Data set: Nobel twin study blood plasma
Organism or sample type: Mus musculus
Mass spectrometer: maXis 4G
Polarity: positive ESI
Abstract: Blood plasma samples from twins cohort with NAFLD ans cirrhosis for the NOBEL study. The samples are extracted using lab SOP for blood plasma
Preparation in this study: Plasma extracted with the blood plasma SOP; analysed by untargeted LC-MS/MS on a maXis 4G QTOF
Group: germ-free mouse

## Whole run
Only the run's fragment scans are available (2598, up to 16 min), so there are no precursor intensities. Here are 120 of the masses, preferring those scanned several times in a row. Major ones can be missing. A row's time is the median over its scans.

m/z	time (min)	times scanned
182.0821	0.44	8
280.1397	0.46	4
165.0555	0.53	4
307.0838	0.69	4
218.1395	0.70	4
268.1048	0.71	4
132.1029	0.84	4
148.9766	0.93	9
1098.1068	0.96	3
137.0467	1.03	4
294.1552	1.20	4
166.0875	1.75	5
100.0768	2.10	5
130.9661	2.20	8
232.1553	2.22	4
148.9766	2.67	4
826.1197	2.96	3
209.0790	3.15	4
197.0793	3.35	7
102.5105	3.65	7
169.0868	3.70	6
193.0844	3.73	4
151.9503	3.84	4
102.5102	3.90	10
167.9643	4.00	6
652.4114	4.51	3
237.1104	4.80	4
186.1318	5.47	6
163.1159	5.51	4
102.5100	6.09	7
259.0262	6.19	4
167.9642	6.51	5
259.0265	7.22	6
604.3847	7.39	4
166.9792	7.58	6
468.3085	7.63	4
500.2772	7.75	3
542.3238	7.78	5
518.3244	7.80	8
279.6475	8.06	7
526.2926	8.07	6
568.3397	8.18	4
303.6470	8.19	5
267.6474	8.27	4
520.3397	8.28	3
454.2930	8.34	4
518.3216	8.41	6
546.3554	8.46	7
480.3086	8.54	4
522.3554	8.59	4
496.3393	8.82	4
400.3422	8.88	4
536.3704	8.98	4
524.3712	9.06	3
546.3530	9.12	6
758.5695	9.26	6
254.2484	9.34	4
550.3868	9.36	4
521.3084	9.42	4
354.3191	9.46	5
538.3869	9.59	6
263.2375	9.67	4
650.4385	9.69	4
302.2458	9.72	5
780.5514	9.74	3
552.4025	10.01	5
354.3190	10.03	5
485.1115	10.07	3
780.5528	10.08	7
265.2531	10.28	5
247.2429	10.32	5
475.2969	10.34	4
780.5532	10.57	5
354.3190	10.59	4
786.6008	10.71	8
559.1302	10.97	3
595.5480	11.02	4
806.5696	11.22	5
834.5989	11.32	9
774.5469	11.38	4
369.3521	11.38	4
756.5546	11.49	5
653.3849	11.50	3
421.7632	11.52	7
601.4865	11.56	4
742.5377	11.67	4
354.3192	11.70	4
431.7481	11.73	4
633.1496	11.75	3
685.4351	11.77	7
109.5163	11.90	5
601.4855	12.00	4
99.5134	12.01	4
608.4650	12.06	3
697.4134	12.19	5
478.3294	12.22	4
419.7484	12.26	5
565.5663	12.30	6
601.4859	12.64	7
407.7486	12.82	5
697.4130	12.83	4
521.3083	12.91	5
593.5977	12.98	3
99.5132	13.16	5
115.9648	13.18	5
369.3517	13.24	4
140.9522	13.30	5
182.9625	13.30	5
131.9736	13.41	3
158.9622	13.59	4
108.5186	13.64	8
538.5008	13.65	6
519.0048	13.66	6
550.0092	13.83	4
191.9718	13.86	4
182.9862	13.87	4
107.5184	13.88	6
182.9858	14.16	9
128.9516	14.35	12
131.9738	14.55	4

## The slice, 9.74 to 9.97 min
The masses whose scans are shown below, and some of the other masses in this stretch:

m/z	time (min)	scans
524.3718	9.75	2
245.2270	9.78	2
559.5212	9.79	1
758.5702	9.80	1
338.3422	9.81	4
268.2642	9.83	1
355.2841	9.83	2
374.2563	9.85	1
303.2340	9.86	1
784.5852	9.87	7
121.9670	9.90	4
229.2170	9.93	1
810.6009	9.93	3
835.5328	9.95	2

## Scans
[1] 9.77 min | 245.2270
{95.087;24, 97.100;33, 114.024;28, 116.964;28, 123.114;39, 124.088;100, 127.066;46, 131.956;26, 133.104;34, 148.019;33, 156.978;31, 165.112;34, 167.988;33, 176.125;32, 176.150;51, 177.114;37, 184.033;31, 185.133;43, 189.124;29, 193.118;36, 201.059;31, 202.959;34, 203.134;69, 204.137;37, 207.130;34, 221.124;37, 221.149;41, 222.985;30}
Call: No formula scored well. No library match.

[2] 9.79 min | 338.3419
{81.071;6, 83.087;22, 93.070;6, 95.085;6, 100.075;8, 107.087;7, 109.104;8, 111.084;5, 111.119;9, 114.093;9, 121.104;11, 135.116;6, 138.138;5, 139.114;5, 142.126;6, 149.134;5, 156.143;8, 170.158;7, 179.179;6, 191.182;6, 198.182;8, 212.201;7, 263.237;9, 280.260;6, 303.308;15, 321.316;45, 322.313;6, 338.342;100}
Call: Tentatively the lipid FA 22:1 amide (C22H43NO, [M+H]+).

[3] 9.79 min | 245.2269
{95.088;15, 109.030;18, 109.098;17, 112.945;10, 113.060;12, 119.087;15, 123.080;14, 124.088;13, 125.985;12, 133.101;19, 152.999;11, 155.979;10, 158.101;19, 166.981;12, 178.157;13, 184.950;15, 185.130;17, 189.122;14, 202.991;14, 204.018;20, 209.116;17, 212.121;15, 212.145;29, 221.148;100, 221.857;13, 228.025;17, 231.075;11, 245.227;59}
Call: Ion formula probably C18H29+. A better scan would help confirm this. Much of the strong signal is not assigned to this ion.

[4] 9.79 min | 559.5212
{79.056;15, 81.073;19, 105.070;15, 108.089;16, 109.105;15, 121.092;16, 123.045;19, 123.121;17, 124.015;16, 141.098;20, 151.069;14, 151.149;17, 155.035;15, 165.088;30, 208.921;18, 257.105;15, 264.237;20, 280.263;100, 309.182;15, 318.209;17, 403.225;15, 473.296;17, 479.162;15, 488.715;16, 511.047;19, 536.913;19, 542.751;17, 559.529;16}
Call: Ion formula probably C36H67N2O2+. A better scan would help confirm this. Much of the strong signal is not assigned to this ion.

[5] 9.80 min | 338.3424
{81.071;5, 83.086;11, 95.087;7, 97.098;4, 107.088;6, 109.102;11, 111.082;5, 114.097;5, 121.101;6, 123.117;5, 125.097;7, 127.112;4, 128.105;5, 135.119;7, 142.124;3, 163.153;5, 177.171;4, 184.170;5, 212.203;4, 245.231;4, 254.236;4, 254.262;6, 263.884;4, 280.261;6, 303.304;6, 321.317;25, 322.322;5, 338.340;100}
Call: Precursor loses NH3 to 321.317. Formula candidates: C22H44NO+ 0.86. Top candidate: [M+H]+ of C22H43NO. If C22H44NO+: fragment formulas: 321.317 C22H41O+, 212.203 C13H26NO+, 184.170 C11H22NO+, 142.124 C8H16NO+, 127.112 C8H15O+, 125.097 C8H13O+, 123.117 C9H15+, 121.101 C9H13+, 111.082 C7H11O+, 109.102 C8H13+, 83.086 C6H11+, 81.071 C6H9+. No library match.

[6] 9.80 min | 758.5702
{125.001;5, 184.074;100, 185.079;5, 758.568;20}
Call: [M+H]+ of PC 34:2, C42H80NO8P.
Fragment ions:
- 125.001 C2H6O4P+
- 184.074 C5H15NO4P+
- 758.568 precursor

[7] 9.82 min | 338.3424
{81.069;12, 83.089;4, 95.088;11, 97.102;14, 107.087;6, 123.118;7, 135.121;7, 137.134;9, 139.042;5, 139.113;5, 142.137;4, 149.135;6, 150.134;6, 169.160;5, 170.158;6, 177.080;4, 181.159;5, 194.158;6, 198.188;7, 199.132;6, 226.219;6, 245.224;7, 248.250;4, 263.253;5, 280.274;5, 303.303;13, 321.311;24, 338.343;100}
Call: Ion formula probably C22H44NO+.

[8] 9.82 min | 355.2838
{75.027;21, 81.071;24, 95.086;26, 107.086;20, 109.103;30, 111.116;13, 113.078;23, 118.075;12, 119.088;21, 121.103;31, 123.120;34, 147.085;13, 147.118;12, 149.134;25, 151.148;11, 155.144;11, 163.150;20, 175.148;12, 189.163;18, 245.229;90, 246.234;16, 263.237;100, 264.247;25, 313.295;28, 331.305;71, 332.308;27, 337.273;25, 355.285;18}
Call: Likely the lipid MG 18:2 (C21H38O4, [M+H]+).

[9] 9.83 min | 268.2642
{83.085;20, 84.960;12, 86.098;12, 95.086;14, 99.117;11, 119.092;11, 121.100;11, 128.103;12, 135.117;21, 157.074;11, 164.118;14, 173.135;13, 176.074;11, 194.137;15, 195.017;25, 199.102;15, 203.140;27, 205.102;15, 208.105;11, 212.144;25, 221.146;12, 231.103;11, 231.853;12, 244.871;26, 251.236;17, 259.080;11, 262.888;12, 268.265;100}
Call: Ion formula probably C17H34NO+. A better scan would help confirm this. Much of the strong signal is not assigned to this ion.

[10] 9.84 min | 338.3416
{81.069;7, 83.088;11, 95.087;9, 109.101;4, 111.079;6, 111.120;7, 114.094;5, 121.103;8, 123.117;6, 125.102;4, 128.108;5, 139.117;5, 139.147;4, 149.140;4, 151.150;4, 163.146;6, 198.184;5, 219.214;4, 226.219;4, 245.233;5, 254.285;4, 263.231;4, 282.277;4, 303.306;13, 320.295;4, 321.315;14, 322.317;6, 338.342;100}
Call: Likely the lipid FA 22:1 amide (C22H43NO, [M+H]+).

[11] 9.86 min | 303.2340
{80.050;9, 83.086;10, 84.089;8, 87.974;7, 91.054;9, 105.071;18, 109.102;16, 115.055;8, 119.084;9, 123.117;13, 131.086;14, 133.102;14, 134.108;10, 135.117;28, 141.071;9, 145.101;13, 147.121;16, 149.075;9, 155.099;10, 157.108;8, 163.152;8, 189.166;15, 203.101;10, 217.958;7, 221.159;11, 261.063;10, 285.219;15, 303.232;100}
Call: Formula candidates: C17H35O2S+ 0.36. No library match.

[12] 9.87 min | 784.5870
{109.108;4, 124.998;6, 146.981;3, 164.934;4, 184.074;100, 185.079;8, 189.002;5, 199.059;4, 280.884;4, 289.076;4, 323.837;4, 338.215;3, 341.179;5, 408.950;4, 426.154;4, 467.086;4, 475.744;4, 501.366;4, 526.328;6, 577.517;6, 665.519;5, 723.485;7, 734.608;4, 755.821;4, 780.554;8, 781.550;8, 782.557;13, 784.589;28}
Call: Likely formula C44H82NO8P ([M+H]+, ion C44H83NO8P+). Likely class: Glycerophospholipids.
Fragment ions:
- 184.074 C5H15NO4P+
- 665.519 C43H69O5+
- 784.589 precursor

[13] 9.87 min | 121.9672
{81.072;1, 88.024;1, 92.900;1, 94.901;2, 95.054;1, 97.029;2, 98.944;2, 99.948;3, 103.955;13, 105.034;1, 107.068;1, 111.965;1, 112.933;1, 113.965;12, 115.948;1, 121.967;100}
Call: Reads as inorganic or metal-containing ion.

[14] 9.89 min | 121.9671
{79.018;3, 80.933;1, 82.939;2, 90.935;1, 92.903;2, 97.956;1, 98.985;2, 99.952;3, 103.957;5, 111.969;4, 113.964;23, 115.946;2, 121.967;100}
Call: Reads as inorganic or metal-containing ion.

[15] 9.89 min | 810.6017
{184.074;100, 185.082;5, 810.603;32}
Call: Likely formula C46H84NO8P ([M+H]+, ion C46H85NO8P+).
Fragment ions:
- 184.074 C5H15NO4P+
- 185.082 C9H13O4+
- 810.603 precursor

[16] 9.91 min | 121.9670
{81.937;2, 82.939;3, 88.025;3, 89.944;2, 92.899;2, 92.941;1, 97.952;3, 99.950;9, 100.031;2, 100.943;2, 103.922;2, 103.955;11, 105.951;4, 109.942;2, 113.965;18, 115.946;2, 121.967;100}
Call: Reads as inorganic or metal-containing ion.

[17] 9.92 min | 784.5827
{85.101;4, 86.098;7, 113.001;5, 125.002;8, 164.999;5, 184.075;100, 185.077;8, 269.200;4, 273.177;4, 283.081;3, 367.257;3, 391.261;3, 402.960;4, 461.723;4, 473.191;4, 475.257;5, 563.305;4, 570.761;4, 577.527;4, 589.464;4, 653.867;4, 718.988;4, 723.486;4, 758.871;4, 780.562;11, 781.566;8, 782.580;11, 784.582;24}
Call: Likely formula C44H82NO8P ([M+H]+, ion C44H83NO8P+).
Fragment ions:
- 86.098 C5H12N+
- 113.001 CH6O4P+
- 184.075 C5H15NO4P+

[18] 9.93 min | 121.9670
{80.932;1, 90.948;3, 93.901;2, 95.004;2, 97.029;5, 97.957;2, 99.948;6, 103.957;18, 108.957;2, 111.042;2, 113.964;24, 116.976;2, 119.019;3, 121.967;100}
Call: Reads as inorganic or metal-containing ion. A better scan would help confirm this.

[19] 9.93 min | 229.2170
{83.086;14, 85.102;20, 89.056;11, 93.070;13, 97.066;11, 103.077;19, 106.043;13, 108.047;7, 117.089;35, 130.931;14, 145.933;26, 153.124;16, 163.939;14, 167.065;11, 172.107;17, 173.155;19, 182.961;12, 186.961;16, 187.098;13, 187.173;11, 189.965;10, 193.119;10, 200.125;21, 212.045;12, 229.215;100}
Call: Precursor loses C4H8 to 173.155. No formula scored well. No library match.

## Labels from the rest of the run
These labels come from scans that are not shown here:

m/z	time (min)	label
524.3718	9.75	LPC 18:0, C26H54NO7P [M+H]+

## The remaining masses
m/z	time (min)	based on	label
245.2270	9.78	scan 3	tentatively C18H29+ (the spectrum may be mixed)
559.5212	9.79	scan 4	tentatively C36H67N2O2+ (the spectrum may be mixed)
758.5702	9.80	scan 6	PC 34:2, C42H80NO8P [M+H]+
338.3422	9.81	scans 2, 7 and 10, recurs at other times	likely FA 22:1 amide, C22H43NO [M+H]+, usually a lab contaminant (perhaps background, or a peak's tail)
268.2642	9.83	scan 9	tentatively C17H34NO+ (the spectrum may be mixed)
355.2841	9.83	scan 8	likely MG 18:2, C21H38O4 [M+H]+
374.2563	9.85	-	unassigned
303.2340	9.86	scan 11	unassigned
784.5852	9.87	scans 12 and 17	probably C44H82NO8P [M+H]+
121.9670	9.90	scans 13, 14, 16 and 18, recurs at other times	probably an inorganic or metal-containing ion (perhaps background, or a peak's tail)
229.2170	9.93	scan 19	unassigned
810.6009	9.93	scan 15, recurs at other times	probably C46H84NO8P [M+H]+ (perhaps background, or a peak's tail)
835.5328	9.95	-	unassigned